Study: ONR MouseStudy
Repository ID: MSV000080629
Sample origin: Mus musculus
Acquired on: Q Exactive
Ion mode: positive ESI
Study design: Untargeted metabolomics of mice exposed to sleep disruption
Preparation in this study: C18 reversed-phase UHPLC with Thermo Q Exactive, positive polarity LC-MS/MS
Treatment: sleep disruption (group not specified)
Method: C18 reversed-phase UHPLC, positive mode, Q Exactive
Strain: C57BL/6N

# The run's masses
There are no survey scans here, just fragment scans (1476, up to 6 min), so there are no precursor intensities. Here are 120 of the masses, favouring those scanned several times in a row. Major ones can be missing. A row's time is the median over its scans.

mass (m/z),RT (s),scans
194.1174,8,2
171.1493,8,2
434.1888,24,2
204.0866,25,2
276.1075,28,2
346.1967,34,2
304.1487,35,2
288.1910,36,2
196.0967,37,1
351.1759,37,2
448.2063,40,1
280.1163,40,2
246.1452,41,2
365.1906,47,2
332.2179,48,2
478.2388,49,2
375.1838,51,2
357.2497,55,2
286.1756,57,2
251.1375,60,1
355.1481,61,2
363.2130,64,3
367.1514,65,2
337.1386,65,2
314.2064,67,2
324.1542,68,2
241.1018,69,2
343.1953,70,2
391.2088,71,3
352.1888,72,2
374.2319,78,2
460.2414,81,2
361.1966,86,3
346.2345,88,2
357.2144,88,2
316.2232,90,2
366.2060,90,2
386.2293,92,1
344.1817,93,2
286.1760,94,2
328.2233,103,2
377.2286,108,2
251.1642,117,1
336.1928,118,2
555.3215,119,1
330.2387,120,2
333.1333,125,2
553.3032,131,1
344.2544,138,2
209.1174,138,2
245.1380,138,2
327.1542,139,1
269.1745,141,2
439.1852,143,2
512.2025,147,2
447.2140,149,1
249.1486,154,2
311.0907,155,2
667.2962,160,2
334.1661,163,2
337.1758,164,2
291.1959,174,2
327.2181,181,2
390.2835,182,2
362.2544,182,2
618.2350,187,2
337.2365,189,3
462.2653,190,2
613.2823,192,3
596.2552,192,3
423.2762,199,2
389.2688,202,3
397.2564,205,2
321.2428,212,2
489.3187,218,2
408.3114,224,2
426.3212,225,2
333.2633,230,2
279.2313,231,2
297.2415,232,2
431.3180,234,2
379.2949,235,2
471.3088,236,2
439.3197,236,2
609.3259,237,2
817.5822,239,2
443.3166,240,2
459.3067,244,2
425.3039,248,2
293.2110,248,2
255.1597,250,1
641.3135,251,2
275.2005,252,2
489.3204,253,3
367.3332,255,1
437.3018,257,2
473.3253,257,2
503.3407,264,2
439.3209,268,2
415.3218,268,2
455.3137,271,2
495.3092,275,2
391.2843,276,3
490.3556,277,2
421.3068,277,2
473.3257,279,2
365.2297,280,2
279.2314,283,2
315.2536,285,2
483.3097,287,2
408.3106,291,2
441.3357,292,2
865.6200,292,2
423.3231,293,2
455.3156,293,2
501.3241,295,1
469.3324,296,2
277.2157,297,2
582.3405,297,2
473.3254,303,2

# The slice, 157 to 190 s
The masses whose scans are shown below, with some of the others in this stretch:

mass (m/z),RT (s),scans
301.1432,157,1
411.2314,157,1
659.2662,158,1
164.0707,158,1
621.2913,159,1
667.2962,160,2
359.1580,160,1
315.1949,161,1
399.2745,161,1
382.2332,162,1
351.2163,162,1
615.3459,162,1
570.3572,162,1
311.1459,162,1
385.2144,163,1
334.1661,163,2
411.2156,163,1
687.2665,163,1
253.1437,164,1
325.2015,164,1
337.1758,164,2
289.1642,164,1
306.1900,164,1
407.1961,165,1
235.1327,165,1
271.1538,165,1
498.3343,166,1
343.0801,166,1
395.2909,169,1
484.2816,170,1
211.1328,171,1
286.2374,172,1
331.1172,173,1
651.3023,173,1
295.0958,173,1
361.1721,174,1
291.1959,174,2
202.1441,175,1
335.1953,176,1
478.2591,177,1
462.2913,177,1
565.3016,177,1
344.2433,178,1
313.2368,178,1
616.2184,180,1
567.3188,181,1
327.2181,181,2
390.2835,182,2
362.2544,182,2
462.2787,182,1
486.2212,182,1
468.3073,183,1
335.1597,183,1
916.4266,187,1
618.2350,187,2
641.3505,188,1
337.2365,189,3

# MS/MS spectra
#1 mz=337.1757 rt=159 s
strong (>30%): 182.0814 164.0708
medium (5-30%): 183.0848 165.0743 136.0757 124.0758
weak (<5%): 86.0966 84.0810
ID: Likely formula C17H24N2O5 ([M+H]+, ion C17H25N2O5+). This scan alone may not settle the call. Confidence 0.80.
Assigned peaks:
  182.0814 C9H12NO3+
  164.0708 C9H10NO2+
  136.0757 C8H10NO+
  124.0758 C7H10NO+

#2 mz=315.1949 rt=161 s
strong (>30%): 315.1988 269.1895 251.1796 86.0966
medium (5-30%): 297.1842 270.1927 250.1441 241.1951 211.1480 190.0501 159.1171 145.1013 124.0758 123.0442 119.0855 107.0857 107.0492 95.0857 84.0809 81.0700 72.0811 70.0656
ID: Mass differences fit H2O to 297.1842, CH2O2 to 269.1895, CH2O2 + H2O to 251.1796, C2H2O3 to 241.1951. Fragments with one fitting formula: 159.1171 C12H15+, 145.1013 C11H13+, 124.0758 C7H10NO+, 123.0442 C7H7O2+, 119.0855 C9H11+, 107.0857 C8H11+, 107.0492 C7H7O+, 95.0857 C7H11+, 86.0966 C5H12N+, 84.0809 C5H10N+, 81.0700 C6H9+, 72.0811 C4H10N+, 70.0656 C4H8N+.

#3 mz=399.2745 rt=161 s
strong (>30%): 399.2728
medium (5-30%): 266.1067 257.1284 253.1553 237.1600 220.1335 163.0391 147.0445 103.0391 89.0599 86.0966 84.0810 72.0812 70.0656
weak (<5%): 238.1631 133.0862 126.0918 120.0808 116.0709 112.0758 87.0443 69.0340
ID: Fragments with one fitting formula: 126.0918 C7H12NO+, 120.0808 C8H10N+, 116.0709 C5H10NO2+, 103.0391 C4H7O3+, 89.0599 C4H9O2+, 87.0443 C4H7O2+, 86.0966 C5H12N+, 84.0810 C5H10N+, 72.0812 C4H10N+, 70.0656 C4H8N+, 69.0340 C4H5O+.

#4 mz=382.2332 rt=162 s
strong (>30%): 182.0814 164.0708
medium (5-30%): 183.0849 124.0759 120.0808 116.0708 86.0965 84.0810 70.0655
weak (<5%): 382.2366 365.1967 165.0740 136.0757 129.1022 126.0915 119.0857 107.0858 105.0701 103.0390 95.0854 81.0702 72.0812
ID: Candidate ion formulas, none certain: C19H32N3O5+ 0.54. Top candidate: [M+H]+ of C19H31N3O5. Under C19H32N3O5+: fragments: 182.0814 C9H12NO3+, 164.0708 C9H10NO2+, 136.0757 C8H10NO+, 124.0759 C7H10NO+, 120.0808 C8H10N+, 116.0708 C5H10NO2+, 86.0965 C5H12N+, 84.0810 C5H10N+, 72.0812 C4H10N+, 70.0655 C4H8N+.

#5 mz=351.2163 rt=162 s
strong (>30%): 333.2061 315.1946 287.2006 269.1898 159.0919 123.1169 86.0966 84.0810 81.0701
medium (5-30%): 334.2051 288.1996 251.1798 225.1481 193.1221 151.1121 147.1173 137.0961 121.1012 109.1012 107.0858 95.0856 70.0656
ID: Mass differences fit H2O to 333.2061, 2 H2O to 315.1946, CH2O2 + H2O to 287.2006. Fragments with one fitting formula: 159.0919 C10H11N2+, 151.1121 C10H15O+, 147.1173 C11H15+, 123.1169 C9H15+, 109.1012 C8H13+, 107.0858 C8H11+, 95.0856 C7H11+, 86.0966 C5H12N+, 84.0810 C5H10N+, 81.0701 C6H9+, 70.0656 C4H8N+.

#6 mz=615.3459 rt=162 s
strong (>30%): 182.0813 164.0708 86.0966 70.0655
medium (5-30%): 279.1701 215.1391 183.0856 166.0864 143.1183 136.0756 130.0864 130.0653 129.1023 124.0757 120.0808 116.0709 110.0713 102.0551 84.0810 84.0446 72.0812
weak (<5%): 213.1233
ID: Fragments with one fitting formula: 143.1183 C7H15N2O+, 130.0864 C6H12NO2+, 130.0653 C9H8N+, 120.0808 C8H10N+, 116.0709 C5H10NO2+, 110.0713 C5H8N3+, 102.0551 C4H8NO2+, 86.0966 C5H12N+, 84.0810 C5H10N+, 84.0446 C4H6NO+, 72.0812 C4H10N+, 70.0655 C4H8N+.

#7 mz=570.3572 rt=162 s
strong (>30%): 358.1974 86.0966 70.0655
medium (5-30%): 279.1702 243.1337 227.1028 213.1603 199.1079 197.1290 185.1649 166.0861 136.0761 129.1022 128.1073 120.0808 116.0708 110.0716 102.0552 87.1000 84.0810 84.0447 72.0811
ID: Fragments with one fitting formula: 136.0761 C8H10NO+, 128.1073 C7H14NO+, 120.0808 C8H10N+, 116.0708 C5H10NO2+, 102.0552 C4H8NO2+, 86.0966 C5H12N+, 84.0810 C5H10N+, 84.0447 C4H6NO+, 72.0811 C4H10N+, 70.0655 C4H8N+.

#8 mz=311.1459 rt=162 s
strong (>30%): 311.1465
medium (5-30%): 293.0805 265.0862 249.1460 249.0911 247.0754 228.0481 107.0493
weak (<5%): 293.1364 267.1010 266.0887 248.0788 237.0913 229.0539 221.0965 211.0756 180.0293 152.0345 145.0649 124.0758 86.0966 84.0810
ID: Ion formula probably C14H24NaO6+.

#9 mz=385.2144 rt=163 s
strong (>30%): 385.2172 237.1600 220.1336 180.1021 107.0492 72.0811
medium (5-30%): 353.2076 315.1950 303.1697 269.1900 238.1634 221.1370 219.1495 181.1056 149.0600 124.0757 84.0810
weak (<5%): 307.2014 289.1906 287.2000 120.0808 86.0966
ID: Fragments with one fitting formula: 84.0810 C5H10N+, 72.0811 C4H10N+.

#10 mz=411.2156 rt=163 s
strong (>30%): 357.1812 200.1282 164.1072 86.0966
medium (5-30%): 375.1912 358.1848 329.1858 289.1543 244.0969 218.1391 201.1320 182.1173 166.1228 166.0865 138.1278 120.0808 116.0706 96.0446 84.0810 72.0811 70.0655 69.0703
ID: Fragments with one fitting formula: 166.1228 C10H16NO+, 164.1072 C10H14NO+, 138.1278 C9H16N+, 120.0808 C8H10N+, 116.0706 C5H10NO2+, 96.0446 C5H6NO+, 86.0966 C5H12N+, 84.0810 C5H10N+, 72.0811 C4H10N+, 70.0655 C4H8N+, 69.0703 C5H9+.

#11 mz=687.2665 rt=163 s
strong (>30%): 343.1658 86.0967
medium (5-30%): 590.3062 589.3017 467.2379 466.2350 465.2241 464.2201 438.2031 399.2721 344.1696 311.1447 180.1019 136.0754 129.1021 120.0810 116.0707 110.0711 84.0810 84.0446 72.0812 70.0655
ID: Ion formula probably C34H40N4NaO10+. Another ion of the same compound would help confirm this. Confidence 0.55.
Assigned peaks:
  180.1019 C10H14NO2+
  136.0754 C8H10NO+
  120.0810 C8H10N+
  116.0707 C5H10NO2+
  110.0711 C5H8N3+
  86.0967 C5H12N+
  84.0810 C5H10N+
  84.0446 C4H6NO+
  72.0812 C4H10N+
  70.0655 C4H8N+

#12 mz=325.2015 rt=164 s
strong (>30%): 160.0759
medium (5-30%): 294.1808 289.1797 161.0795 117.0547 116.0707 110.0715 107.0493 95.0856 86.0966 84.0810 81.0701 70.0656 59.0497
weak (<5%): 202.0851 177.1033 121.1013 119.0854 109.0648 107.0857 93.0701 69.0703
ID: Composition C18H29O5+; not identified further. This scan alone may not settle the call. Some main peaks are unassigned, so the spectrum may be mixed.

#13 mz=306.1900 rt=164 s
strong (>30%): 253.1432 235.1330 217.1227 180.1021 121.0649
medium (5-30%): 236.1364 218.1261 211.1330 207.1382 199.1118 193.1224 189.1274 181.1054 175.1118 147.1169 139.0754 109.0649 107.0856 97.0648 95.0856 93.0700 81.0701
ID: Likely formula C14H24O6 ([M+NH4]+, ion C14H28NO6+). Confidence 0.99.
Candidates for C14H24O6 [M+NH4]+, with the chance of each:
  0.29 3,10-dihydroxy-4,9-dimethyldodec-6-enedioic acid, CC(CC=CCC(C)C(O)CC(=O)O)C(O)CC(=O)O
  0.71 something else
Assigned peaks:
  253.1432 C14H21O4+
  235.1330 C14H19O3+
  217.1227 C14H17O2+
  211.1330 C12H19O3+
  207.1382 C13H19O2+
  193.1224 C12H17O2+
  189.1274 C13H17O+
  175.1118 C12H15O+
  147.1169 C11H15+
  139.0754 C8H11O2+
  121.0649 C8H9O+
  109.0649 C7H9O+
  107.0856 C8H11+
  97.0648 C6H9O+
  95.0856 C7H11+
  93.0700 C7H9+
  81.0701 C6H9+

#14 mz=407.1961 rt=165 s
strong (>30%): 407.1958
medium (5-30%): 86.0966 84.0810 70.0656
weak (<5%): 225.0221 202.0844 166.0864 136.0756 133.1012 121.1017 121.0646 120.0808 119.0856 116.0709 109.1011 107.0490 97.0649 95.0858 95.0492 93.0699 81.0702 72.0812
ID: Ion formula probably C22H28N2NaO4+. Another ion of the same compound would help confirm this. Confidence 0.61.
Assigned peaks:
  407.1958 C22H28N2NaO4+ precursor
  202.0844 C10H13NNaO2+
  166.0864 C9H12NO2+
  136.0756 C8H10NO+
  121.0646 C8H9O+
  120.0808 C8H10N+
  119.0856 C9H11+
  116.0709 C5H10NO2+
  109.1011 C8H13+
  107.0490 C7H7O+
  97.0649 C6H9O+
  95.0858 C7H11+
  95.0492 C6H7O+
  93.0699 C7H9+
  86.0966 C5H12N+
  84.0810 C5H10N+
  81.0702 C6H9+
  72.0812 C4H10N+
  70.0656 C4H8N+

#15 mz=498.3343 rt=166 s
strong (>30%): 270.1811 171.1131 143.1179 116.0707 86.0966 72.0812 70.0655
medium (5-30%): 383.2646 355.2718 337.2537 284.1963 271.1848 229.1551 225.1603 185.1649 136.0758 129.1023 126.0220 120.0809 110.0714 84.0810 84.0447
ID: Fragments with one fitting formula: 120.0809 C8H10N+, 116.0707 C5H10NO2+, 86.0966 C5H12N+, 84.0810 C5H10N+, 84.0447 C4H6NO+, 72.0812 C4H10N+, 70.0655 C4H8N+.

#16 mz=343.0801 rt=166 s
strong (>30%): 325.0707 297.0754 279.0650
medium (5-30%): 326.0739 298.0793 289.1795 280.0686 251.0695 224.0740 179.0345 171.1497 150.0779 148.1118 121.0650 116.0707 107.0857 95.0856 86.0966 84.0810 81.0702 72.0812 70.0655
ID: Mass differences fit H2O to 325.0707, CH2O2 to 297.0754, CH2O2 + H2O to 279.0650. Fragments with one fitting formula: 121.0650 C8H9O+, 116.0707 C5H10NO2+, 107.0857 C8H11+, 95.0856 C7H11+, 86.0966 C5H12N+, 84.0810 C5H10N+, 81.0702 C6H9+, 72.0812 C4H10N+, 70.0655 C4H8N+. Candidate ion formulas, none certain: C13H16ClN4O5+ 0.19.

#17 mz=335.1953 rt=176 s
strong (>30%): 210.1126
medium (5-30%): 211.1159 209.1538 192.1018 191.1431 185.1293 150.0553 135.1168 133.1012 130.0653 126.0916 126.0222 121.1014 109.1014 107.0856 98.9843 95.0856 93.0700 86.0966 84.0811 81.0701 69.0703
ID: Fragments with one fitting formula: 135.1168 C10H15+, 130.0653 C9H8N+, 126.0916 C7H12NO+, 109.1014 C8H13+, 107.0856 C8H11+, 95.0856 C7H11+, 93.0700 C7H9+, 86.0966 C5H12N+, 84.0811 C5H10N+, 81.0701 C6H9+, 69.0703 C5H9+. Candidate ion formulas, none certain: C18H27N2O4+ 0.16.

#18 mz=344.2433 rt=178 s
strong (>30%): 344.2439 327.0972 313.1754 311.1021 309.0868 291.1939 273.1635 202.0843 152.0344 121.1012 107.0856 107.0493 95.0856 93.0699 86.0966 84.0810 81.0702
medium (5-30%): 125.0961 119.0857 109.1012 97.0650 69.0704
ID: Ion formula probably C18H34NO5+. This scan alone may not settle the call. Confidence 0.90.
Assigned peaks:
  344.2439 C18H34NO5+ precursor
  291.1939 C18H27O3+
  152.0344 C7H6NO3+
  125.0961 C8H13O+
  119.0857 C9H11+
  109.1012 C8H13+
  107.0856 C8H11+
  107.0493 C7H7O+
  97.0650 C6H9O+
  95.0856 C7H11+
  93.0699 C7H9+
  86.0966 C5H12N+
  84.0810 C5H10N+
  81.0702 C6H9+
  69.0704 C5H9+

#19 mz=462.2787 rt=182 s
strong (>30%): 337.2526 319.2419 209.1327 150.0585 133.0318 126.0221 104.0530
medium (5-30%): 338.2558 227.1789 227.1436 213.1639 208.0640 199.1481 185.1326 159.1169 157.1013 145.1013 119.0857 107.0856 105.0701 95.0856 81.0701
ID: Fragments with one fitting formula: 159.1169 C12H15+, 157.1013 C12H13+, 145.1013 C11H13+, 119.0857 C9H11+, 107.0856 C8H11+, 105.0701 C8H9+, 95.0856 C7H11+, 81.0701 C6H9+. Candidate ion formulas, none certain: C25H40N3O3S+ 0.25.

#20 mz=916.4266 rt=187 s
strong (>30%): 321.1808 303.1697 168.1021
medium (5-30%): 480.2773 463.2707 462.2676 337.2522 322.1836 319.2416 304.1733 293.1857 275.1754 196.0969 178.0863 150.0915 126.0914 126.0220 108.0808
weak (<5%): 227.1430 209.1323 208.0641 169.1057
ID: Fragments with one fitting formula: 150.0915 C9H12NO+, 108.0808 C7H10N+.

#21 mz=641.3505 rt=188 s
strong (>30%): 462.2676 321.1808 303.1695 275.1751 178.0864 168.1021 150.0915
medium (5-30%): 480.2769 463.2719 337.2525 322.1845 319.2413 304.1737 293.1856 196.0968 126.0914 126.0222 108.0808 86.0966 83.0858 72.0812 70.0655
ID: Possibly a dimer of the ion at 321.1808. Fragments with one fitting formula: 150.0915 C9H12NO+, 126.0914 C7H12NO+, 108.0808 C7H10N+, 86.0966 C5H12N+, 83.0858 C6H11+, 72.0812 C4H10N+, 70.0655 C4H8N+.

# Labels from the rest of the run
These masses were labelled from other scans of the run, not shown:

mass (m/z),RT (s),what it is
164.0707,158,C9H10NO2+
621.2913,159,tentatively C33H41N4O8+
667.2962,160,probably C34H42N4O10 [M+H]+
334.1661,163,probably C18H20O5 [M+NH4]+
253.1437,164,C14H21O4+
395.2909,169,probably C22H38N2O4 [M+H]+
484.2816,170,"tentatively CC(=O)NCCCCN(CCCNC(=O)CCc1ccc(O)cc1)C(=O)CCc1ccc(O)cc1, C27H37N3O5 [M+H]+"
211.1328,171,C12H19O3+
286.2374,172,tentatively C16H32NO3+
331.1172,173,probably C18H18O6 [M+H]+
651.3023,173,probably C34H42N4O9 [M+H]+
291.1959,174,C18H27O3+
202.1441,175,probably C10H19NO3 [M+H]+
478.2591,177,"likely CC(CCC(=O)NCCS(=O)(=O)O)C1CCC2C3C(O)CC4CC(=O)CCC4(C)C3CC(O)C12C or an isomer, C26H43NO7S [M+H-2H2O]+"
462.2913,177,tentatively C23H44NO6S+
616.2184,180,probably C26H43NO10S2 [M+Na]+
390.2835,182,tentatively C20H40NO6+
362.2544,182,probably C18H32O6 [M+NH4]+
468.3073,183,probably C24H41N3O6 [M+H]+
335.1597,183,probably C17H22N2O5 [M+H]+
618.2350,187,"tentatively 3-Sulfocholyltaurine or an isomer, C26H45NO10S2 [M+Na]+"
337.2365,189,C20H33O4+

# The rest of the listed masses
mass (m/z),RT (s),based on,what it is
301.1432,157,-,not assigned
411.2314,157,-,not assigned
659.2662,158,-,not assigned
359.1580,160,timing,probably [M+Na]+ of the molecule that gives 337.1758 (C17H24N2O5)
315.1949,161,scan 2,not assigned
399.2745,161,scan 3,not assigned
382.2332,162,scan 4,not assigned
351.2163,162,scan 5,not assigned
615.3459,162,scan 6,not assigned
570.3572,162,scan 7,not assigned
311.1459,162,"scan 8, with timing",probably [M+Na]+ of the molecule that gives 306.1900 (C14H24O6)
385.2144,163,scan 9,not assigned
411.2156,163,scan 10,not assigned
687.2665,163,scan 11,tentatively C34H40N4NaO10+
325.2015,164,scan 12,probably C18H29O5+ (the spectrum may be mixed)
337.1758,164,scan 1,probably C17H24N2O5 [M+H]+
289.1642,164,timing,probably [M+H]+ of the molecule that gives 306.1900 (C14H24O6)
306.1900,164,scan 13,probably C14H24O6 [M+NH4]+
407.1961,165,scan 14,tentatively C22H28N2NaO4+
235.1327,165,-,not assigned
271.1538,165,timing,probably [M+H-H2O]+ of the molecule that gives 306.1900 (C14H24O6)
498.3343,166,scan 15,not assigned
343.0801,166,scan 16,not assigned
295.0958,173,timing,probably [M+H-2H2O]+ of the molecule that gives 331.1172 (C18H18O6)
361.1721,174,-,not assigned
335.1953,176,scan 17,not assigned
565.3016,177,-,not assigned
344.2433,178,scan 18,tentatively C18H34NO5+
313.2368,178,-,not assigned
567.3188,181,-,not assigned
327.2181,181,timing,probably [M+H-H2O]+ of the molecule that gives 362.2544 (C18H32O6)
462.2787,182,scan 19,not assigned
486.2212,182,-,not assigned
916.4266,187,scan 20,not assigned
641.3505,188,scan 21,not assigned

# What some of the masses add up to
- At 164 s, 2 masses probably come from one molecule, C17H24N2O5: 337.1758 [M+H]+ and 359.1580 [M+Na]+.
- At 164 s, 4 masses probably come from one molecule, C14H24O6: 306.1900 [M+NH4]+, 289.1642 [M+H]+, 311.1459 [M+Na]+ and 271.1538 [M+H-H2O]+.
- At 173 s, 2 masses probably come from one molecule, C18H18O6: 331.1172 [M+H]+ and 295.0958 [M+H-2H2O]+.
- At 182 s, 2 masses probably come from one molecule, C18H32O6: 362.2544 [M+NH4]+ and 327.2181 [M+H-H2O]+.